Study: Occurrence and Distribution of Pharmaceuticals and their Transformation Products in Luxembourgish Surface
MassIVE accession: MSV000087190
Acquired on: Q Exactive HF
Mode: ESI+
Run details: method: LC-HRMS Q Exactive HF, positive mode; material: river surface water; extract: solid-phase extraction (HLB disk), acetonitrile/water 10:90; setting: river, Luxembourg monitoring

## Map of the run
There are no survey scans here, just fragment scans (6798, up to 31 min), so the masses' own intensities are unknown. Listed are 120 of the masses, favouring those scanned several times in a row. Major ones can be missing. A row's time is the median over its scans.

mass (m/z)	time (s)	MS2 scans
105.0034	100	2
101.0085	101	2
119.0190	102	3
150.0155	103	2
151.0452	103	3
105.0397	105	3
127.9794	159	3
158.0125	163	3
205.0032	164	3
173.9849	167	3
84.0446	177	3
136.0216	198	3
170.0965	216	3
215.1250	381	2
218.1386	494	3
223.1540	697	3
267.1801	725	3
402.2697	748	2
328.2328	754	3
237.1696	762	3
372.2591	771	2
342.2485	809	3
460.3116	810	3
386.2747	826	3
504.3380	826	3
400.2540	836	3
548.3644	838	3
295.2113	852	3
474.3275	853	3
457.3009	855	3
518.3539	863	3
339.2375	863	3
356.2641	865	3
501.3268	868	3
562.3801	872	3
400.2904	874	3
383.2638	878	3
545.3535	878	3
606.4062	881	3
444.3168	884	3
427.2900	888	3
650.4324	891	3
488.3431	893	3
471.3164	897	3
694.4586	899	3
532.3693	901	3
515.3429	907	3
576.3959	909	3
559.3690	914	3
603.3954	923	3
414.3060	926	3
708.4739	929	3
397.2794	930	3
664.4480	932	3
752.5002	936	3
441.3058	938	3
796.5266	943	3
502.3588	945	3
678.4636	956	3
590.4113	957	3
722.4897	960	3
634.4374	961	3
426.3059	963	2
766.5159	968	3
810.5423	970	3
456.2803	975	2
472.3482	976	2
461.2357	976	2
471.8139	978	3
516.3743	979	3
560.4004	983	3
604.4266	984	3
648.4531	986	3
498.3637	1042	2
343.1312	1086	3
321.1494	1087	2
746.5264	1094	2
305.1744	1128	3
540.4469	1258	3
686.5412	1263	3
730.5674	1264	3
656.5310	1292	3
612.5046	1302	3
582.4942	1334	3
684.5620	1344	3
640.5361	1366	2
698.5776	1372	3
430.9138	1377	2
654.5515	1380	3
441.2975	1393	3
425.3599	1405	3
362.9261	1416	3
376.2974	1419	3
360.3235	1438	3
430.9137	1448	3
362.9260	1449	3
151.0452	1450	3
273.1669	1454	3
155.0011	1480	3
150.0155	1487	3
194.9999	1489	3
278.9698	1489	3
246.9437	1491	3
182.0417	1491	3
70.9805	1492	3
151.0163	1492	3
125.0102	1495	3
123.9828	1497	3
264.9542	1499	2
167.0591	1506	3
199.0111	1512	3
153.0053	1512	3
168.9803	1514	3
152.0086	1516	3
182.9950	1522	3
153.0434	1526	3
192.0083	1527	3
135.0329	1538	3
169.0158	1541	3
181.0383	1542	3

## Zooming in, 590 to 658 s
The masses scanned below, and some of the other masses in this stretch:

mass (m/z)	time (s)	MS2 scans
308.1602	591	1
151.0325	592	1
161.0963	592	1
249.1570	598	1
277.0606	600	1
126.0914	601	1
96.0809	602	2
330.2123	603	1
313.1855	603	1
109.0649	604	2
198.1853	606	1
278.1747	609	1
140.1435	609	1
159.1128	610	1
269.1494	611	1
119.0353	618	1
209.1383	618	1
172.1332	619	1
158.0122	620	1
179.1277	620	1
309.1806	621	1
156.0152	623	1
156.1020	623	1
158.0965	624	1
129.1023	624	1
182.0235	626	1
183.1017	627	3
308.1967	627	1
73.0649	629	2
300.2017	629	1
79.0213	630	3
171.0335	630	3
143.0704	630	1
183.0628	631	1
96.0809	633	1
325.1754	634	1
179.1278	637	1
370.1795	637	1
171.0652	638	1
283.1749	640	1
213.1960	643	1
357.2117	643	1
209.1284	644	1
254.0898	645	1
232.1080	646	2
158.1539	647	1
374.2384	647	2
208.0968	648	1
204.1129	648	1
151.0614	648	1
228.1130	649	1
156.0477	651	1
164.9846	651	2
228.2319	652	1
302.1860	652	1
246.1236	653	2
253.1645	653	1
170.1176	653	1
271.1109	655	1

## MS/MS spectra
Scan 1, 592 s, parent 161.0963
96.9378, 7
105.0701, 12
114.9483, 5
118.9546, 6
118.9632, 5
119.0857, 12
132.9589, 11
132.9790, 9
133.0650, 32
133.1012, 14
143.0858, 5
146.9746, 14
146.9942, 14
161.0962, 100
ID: Ion formula C11H13O+; adduct and structure open. Estimated probability 0.98.
Assigned peaks:
105.0701: C8H9+ (loss of C3H4O)
119.0857: C9H11+ (loss of C2H2O)
133.0650: C9H9O+ (loss of C2H4)
133.1012: C10H13+ (loss of CO)
143.0858: C11H11+ (loss of H2O)
161.0962: precursor

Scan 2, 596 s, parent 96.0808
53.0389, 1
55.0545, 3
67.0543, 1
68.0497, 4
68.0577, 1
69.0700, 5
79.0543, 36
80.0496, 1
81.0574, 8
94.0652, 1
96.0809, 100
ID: Ion formula C6H10N+; adduct and structure open. Estimated probability 1.00.
Assigned peaks:
55.0545: C4H7+ (loss of C2H3N)
68.0497: C4H6N+ (loss of C2H4)
69.0700: C5H9+ (loss of HCN)
79.0543: C6H7+ (loss of NH3)
96.0809: precursor

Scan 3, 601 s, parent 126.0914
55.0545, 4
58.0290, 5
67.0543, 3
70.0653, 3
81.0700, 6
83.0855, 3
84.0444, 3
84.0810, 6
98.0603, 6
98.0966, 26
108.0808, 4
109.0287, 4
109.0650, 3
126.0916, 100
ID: Ion formula C7H12NO+; adduct and structure open. Estimated probability 1.00.
Assigned peaks:
55.0545: C4H7+ (loss of C3H5NO)
58.0290: C2H4NO+ (loss of C5H8)
67.0543: C5H7+ (loss of C2H5NO)
70.0653: C4H8N+ (loss of C3H4O)
81.0700: C6H9+ (loss of CH3NO)
83.0855: C6H11+ (loss of HNCO)
84.0444: C4H6NO+ (loss of C3H6)
84.0810: C5H10N+ (loss of C2H2O)
98.0603: C5H8NO+ (loss of C2H4)
98.0966: C6H12N+ (loss of CO)
108.0808: C7H10N+ (loss of H2O)
109.0650: C7H9O+ (loss of NH3)
126.0916: precursor

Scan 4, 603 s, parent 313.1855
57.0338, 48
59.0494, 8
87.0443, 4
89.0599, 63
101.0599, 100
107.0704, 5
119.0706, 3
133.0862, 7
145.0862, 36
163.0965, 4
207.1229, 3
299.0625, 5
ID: Ion C13H29O8+, likely [M+H]+ of C13H28O8; structure open. Estimated probability 1.00. Class: Glycerolipids.
Assigned peaks:
57.0338: C3H5O+
59.0494: C3H7O+
87.0443: C4H7O2+
89.0599: C4H9O2+
101.0599: C5H9O2+
107.0704: C4H11O3+
133.0862: C6H13O3+
145.0862: C7H13O3+
163.0965: C7H15O4+
Structure candidates for C13H28O8 [M+H]+, most likely first:
OCCOCCOCCOCC(O)COCCOCCO (in silico) (13%)
OCCOCCOCCOCC(CO)OCCOCCO (8%)
OCCOCCOCC(COCCO)OCCOCCO (4%)
pentaerythritol ethoxylate (3/4 EO/OH), OCCOCC(COCCO)(COCCO)COCCO (3%)
none of these (72%)

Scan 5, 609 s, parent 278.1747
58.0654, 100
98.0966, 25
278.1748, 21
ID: Ion C16H24NO3+, likely [M+H]+ of C16H23NO3; structure open. Estimated probability 0.82.
Assigned peaks:
58.0654: C3H8N+
98.0966: C6H12N+
278.1748: precursor
Structure candidates for C16H23NO3 [M+H]+, most likely first:
CN(C)CC1CCCCC1(O)c1cccc(C(=O)O)c1 (21%)
COc1cccc(C2(O)CC(=O)CCC2CN(C)C)c1 (11%)
none of these (68%)

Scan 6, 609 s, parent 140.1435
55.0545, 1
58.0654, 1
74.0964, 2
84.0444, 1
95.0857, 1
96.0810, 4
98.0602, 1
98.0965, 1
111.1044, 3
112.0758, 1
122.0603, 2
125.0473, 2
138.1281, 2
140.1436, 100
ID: Ion formula C9H18N+; adduct and structure open. Estimated probability 0.93.
Assigned peaks:
55.0545: C4H7+ (loss of C5H11N)
58.0654: C3H8N+ (loss of C6H10)
74.0964: C4H12N+ (loss of C5H6)
95.0857: C7H11+ (loss of C2H7N)
96.0810: C6H10N+ (loss of C3H8)
98.0965: C6H12N+ (loss of C3H6)
140.1436: precursor

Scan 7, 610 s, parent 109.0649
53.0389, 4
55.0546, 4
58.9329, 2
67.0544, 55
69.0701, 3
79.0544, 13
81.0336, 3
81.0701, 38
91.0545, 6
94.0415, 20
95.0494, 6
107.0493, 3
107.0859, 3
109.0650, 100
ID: Ion C7H9O+, likely [M+H]+ of C7H8O; structure open. Estimated probability 0.99.
Assigned peaks:
53.0389: C4H5+ (loss of C3H4O)
55.0546: C4H7+ (loss of C3H2O)
67.0544: C5H7+ (loss of C2H2O)
79.0544: C6H7+ (loss of CH2O)
81.0336: C5H5O+ (loss of C2H4)
81.0701: C6H9+ (loss of CO)
91.0545: C7H7+ (loss of H2O)
94.0415: C6H6O+•
95.0494: C6H7O+ (loss of CH2)
109.0650: precursor

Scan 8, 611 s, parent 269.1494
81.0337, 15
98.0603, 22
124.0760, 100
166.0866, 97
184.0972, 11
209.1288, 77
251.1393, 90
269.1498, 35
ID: Ion C13H21N2O4+, likely [M+H]+ of C13H20N2O4; structure open. Estimated probability 0.78.
Assigned peaks:
81.0337: C5H5O+
98.0603: C5H8NO+
124.0760: C7H10NO+
166.0866: C9H12NO2+
184.0972: C9H14NO3+ (loss of C4H7NO)
209.1288: C11H17N2O2+ (loss of C2H4O2)
251.1393: C13H19N2O3+ (loss of H2O)
269.1498: precursor
Structure candidates for C13H20N2O4 [M+H]+, most likely first:
O=C(O)CC(CCN1CCCC1=O)N1CCCC1=O (in silico) (15%)
none of these (85%)

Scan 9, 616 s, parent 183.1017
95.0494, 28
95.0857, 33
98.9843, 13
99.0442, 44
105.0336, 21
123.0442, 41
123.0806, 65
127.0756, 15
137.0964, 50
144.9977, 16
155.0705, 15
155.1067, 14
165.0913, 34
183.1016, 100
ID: Ion C10H15O3+, likely [M+H]+ of C10H14O3; structure open. Estimated probability 0.74.
Assigned peaks:
95.0494: C6H7O+ (loss of C4H8O2)
95.0857: C7H11+ (loss of C3H4O3)
99.0442: C5H7O2+ (loss of C5H8O)
105.0336: C7H5O+
123.0442: C7H7O2+ (loss of C3H8O)
123.0806: C8H11O+ (loss of C2H4O2)
127.0756: C7H11O2+ (loss of C3H4O)
137.0964: C9H13O+ (loss of CH2O2)
155.0705: C8H11O3+ (loss of C2H4)
155.1067: C9H15O2+ (loss of CO)
165.0913: C10H13O2+ (loss of H2O)
183.1016: precursor

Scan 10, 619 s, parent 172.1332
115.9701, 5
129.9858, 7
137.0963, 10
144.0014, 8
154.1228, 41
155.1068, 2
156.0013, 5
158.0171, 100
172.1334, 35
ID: Ion formula C9H18NO2+; adduct and structure open. Much of the strong signal is not assigned to this ion.

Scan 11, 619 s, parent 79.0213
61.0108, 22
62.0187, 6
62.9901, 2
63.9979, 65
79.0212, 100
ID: Best structure, with high confidence: Dimethyl sulfoxide, C[S+](C)[O-] (C2H6OS, [M+H]+). Estimated probability 0.90.
Assigned peaks:
61.0108: C2H5S+ (loss of H2O)
79.0212: precursor
Structure candidates for C2H6OS [M+H]+, most likely first:
Dimethyl sulfoxide, C[S+](C)[O-] (90%)
none of these (10%)

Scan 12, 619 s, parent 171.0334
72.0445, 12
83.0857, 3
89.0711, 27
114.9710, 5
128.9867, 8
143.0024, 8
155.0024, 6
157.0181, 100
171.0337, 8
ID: Reads as calcium adduct ion (CaC7H10NNa+). Estimated probability 0.72.

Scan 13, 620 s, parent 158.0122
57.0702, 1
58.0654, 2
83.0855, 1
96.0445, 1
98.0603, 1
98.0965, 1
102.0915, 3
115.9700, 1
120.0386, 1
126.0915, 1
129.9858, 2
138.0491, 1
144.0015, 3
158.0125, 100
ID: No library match. Formula: undetermined.

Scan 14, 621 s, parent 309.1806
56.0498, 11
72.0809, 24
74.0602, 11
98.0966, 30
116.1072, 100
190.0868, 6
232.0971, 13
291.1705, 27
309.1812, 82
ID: Level 2: Diacetolol | C16H24N2O4 | [M+H]+ | CC(=O)Nc1ccc(OCC(O)CNC(C)C)c(C(C)=O)c1.
Assigned peaks:
56.0498: C3H6N+
72.0809: C4H10N+ (*CNC(C)C)
74.0602: C3H8NO+
98.0966: C6H12N+
116.1072: C6H14NO+ (*CC(O)CNC(C)C)
190.0868: C11H12NO2+
232.0971: C13H14NO3+
291.1705: C16H23N2O3+ (loss of H2O)
309.1812: precursor

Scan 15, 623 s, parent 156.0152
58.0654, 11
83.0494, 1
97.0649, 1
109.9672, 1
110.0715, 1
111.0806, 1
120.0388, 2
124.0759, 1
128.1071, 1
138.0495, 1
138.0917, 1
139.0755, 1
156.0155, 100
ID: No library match. Formula: undetermined. Losses from the precursor: HCl to 120.0388.

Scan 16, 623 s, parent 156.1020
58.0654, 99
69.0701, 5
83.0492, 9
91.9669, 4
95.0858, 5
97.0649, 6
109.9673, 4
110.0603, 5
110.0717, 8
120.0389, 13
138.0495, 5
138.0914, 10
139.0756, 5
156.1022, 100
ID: Ion formula C8H14NO2+; adduct and structure open. Estimated probability 1.00.
Assigned peaks:
58.0654: C3H8N+ (loss of C5H6O2)
69.0701: C5H9+ (loss of C3H5NO2)
83.0492: C5H7O+ (loss of C3H7NO)
95.0858: C7H11+ (loss of CH3NO2)
97.0649: C6H9O+ (loss of C2H5NO)
110.0603: C6H8NO+ (loss of C2H6O)
138.0914: C8H12NO+ (loss of H2O)
139.0756: C8H11O2+ (loss of NH3)
156.1022: precursor

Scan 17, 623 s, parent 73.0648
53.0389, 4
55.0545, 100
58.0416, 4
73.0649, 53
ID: Ion C4H9O+, likely [M+H]+ of C4H8O; structure open. Estimated probability 0.95. Class: Organooxygen compounds.
Assigned peaks:
55.0545: C4H7+ (loss of H2O)
73.0649: precursor
Structure candidates for C4H8O [M+H]+, most likely first:
Butanone, CCC(C)=O (47%)
2-methylpropanal, CC(C)C=O (11%)
none of these (42%)

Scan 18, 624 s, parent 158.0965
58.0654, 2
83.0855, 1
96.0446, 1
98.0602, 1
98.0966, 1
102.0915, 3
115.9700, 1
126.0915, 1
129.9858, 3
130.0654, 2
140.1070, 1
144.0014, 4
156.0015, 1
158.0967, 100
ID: Tentative composition C11H12N+. This scan alone may not settle the call.

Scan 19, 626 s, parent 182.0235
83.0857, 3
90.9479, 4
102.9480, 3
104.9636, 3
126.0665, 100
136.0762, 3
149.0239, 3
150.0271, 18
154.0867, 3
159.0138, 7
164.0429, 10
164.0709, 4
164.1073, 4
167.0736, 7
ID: Reads as iron adduct ion (FeC4H14O4+). This scan alone may not settle the call. Estimated probability 0.93.

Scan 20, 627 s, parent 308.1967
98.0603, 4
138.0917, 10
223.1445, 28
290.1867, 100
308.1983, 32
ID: Ion formula C16H26N3O3+; adduct and structure open. Estimated probability 0.99.
Assigned peaks:
98.0603: C5H8NO+
138.0917: C8H12NO+
223.1445: C12H19N2O2+ (loss of C4H7NO)
290.1867: C16H24N3O2+ (loss of H2O)
308.1983: precursor

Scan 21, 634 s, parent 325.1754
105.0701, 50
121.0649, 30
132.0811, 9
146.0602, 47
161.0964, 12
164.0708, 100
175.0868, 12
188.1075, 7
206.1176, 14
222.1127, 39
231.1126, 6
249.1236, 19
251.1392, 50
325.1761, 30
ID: Ion C16H25N2O5+, likely [M+H]+ of C16H24N2O5; structure open. Estimated probability 0.95.
Assigned peaks:
105.0701: C8H9+
121.0649: C8H9O+
132.0811: C9H10N+
146.0602: C9H8NO+
161.0964: C11H13O+
164.0708: C9H10NO2+
175.0868: C10H11N2O+
188.1075: C12H14NO+
206.1176: C12H16NO2+
222.1127: C12H16NO3+
231.1126: C13H15N2O2+
249.1236: C13H17N2O3+ (loss of C3H8O2)
251.1392: C13H19N2O3+ (loss of C3H6O2)
325.1761: precursor

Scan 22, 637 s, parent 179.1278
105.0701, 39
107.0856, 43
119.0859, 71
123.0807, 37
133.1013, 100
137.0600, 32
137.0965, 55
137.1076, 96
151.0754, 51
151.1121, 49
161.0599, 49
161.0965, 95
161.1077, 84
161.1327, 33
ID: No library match. Formula: undetermined. By mass alone: 137.1076 C8H13N2+.

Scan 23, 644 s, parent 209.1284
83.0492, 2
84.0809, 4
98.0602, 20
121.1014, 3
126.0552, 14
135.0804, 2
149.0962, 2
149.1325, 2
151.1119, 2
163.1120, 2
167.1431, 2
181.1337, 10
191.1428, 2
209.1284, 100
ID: Ion formula C11H17N2O2+; adduct and structure open. Estimated probability 0.93.
Assigned peaks:
83.0492: C5H7O+
84.0809: C5H10N+
98.0602: C5H8NO+
121.1014: C9H13+ (loss of C2H4N2O2)
126.0552: C6H8NO2+ (loss of C5H9N)
135.0804: C9H11O+ (loss of C2H6N2O)
149.0962: C10H13O+ (loss of CH4N2O)
151.1119: C10H15O+ (loss of CH2N2O)
181.1337: C10H17N2O+ (loss of CO)
209.1284: precursor

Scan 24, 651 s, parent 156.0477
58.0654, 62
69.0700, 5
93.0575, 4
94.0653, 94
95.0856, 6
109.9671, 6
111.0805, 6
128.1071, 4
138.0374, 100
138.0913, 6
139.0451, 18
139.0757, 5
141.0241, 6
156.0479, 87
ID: Ion C7H10NOS+, likely [M+H]+ of C7H9NOS; structure open. Estimated probability 0.87.
Assigned peaks:
58.0654: C3H8N+ (loss of C4H2OS)
69.0700: C5H9+ (loss of C2HNOS)
94.0653: C6H8N+ (loss of CH2OS)
138.0374: C7H8NS+ (loss of H2O)
139.0451: C7H9NS+•
156.0479: precursor
Structure candidates for C7H9NOS [M+H]+, most likely first:
N-(2-methylsulfanylphenyl)hydroxylamine, CSc1ccccc1NO (34%)
2-methylsulfinylaniline, CS(=O)c1ccccc1N (4%)
none of these (62%)

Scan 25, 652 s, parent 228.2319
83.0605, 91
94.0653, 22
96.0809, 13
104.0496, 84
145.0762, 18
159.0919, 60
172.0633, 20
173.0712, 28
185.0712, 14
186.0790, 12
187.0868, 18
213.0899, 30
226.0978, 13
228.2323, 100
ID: Tentative composition C14H30NO+.

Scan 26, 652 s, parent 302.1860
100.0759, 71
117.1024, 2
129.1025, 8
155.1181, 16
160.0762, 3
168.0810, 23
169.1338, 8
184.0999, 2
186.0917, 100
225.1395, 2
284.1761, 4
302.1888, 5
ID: Ion C17H24N3O2+, likely [M+H]+ of C17H23N3O2; structure open. Estimated probability 0.83.
Assigned peaks:
100.0759: C5H10NO+
129.1025: C6H13N2O+
155.1181: C8H15N2O+
168.0810: C12H10N+
169.1338: C9H17N2O+
186.0917: C12H12NO+
302.1888: precursor

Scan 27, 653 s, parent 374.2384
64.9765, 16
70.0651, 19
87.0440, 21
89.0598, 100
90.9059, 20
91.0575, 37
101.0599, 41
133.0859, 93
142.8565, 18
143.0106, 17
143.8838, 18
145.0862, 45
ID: Ion C15H36NO9+, likely [M+NH4]+ of C15H32O9; structure open. Estimated probability 0.92. Class: Glycerolipids. This scan alone may not settle the call.
Assigned peaks:
87.0440: C4H7O2+
89.0598: C4H9O2+
101.0599: C5H9O2+
133.0859: C6H13O3+
145.0862: C7H13O3+
Structure candidates for C15H32O9 [M+NH4]+, most likely first:
1,3-bis[2-[2-(2-hydroxyethoxy)ethoxy]ethoxy]propan-2-ol, OCCOCCOCCOCC(O)COCCOCCOCCO (29%)
OCCOCCOCC(COCCOCCO)OCCOCCO (6%)
OCCOCCOCCOCCOCCOCCOCC(O)CO (4%)
none of these (61%)

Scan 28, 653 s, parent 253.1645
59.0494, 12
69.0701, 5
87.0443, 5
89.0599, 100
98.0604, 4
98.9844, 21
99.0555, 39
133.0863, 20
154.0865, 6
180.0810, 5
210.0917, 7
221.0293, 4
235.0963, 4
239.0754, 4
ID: Ion C11H25O6+, likely [M+H]+ of C11H24O6; structure open. Estimated probability 0.96. Class: Organooxygen compounds.
Assigned peaks:
59.0494: C3H7O+
69.0701: C5H9+
87.0443: C4H7O2+
89.0599: C4H9O2+
133.0863: C6H13O3+
Structure candidates for C11H24O6 [M+H]+, most likely first:
2,5,8,11,14-Pentaoxahexadecan-16-ol, COCCOCCOCCOCCOCCO (6%)
OCCCOCCOCCOCCOCCO (in silico) (4%)
none of these (90%)

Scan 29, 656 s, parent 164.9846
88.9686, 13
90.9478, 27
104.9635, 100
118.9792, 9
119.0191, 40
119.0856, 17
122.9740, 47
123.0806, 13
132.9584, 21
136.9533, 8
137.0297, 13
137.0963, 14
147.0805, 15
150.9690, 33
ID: Reads as iron adduct ion (FeC3H9O4+). This scan alone may not settle the call. Estimated probability 0.95.

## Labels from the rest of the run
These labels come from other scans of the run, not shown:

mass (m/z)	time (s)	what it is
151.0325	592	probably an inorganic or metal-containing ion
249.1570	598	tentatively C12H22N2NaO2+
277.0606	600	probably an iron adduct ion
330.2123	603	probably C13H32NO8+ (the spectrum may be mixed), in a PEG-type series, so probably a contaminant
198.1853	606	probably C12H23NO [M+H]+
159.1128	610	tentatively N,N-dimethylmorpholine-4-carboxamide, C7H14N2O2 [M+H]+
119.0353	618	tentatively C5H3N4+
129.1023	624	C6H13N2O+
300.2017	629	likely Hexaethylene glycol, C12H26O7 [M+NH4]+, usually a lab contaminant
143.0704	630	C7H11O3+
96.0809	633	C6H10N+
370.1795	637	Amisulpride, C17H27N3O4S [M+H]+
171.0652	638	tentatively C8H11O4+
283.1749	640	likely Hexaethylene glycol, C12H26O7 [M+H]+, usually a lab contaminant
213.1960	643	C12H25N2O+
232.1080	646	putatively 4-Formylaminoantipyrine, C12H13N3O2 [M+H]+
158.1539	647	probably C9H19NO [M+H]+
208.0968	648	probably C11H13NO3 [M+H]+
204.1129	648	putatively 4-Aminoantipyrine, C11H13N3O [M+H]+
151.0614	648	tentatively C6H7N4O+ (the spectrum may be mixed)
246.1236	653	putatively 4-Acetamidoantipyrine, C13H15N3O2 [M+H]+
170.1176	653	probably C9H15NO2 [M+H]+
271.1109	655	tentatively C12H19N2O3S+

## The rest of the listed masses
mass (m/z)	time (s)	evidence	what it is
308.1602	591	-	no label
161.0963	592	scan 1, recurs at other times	C11H13O+ (perhaps background, or a peak's tail)
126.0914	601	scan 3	C7H12NO+
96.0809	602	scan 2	C6H10N+
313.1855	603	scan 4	probably C13H28O8 [M+H]+
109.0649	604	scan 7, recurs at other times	probably C7H8O [M+H]+ (perhaps background, or a peak's tail)
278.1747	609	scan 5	probably C16H23NO3 [M+H]+
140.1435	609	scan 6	C9H18N+
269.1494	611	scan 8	probably C13H20N2O4 [M+H]+
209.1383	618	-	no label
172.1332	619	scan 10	probably C9H18NO2+ (the spectrum may be mixed)
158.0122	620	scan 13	no label
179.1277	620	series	likely a PEG-type polymer or detergent, one of a series 44.026 Da apart in neutral mass
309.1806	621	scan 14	putatively Diacetolol, C16H24N2O4 [M+H]+
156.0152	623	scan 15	no label
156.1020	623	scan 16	C8H14NO2+
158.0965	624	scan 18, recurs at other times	tentatively C11H12N+ (perhaps background, or a peak's tail)
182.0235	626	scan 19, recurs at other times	probably an iron adduct ion (perhaps background, or a peak's tail)
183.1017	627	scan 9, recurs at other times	probably C10H14O3 [M+H]+ (perhaps background, or a peak's tail)
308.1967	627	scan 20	C16H26N3O3+
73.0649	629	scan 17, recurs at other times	probably C4H8O [M+H]+ (perhaps background, or a peak's tail)
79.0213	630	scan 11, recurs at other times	Dimethyl sulfoxide, C2H6OS [M+H]+, usually a lab contaminant (perhaps background, or a peak's tail)
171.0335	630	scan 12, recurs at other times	probably a calcium adduct ion (perhaps background, or a peak's tail)
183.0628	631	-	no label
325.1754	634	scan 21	probably C16H24N2O5 [M+H]+
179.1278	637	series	likely a PEG-type polymer or detergent, one of a series 44.026 Da apart in neutral mass
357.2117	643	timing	probably [M+H]+ of the molecule that gives 374.2384 (C15H32O9), in a PEG-type series, so probably a contaminant
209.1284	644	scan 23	C11H17N2O2+
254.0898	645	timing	probably [M+Na]+ of the molecule that gives 232.1080 (putatively 4-Formylaminoantipyrine)
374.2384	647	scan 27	probably C15H32O9 [M+NH4]+, in a PEG-type series, so probably a contaminant
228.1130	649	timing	probably [M+H-H2O]+ of the molecule that gives 246.1236 (putatively 4-Acetamidoantipyrine)
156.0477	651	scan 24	probably C7H9NOS [M+H]+
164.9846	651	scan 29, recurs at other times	probably an iron adduct ion (perhaps background, or a peak's tail)
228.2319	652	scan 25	tentatively C14H30NO+
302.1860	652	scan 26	probably C17H23N3O2 [M+H]+
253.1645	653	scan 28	probably C11H24O6 [M+H]+

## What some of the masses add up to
- At 646 s, 2 masses probably come from one molecule, putatively 4-Formylaminoantipyrine (C12H13N3O2): 232.1080 [M+H]+ and 254.0898 [M+Na]+.
- At 647 s, 2 masses probably come from one molecule, C15H32O9, in a PEG-type series, so probably a contaminant: 374.2384 [M+NH4]+ and 357.2117 [M+H]+.
- At 653 s, 2 masses probably come from one molecule, putatively 4-Acetamidoantipyrine (C13H15N3O2): 246.1236 [M+H]+ and 228.1130 [M+H-H2O]+.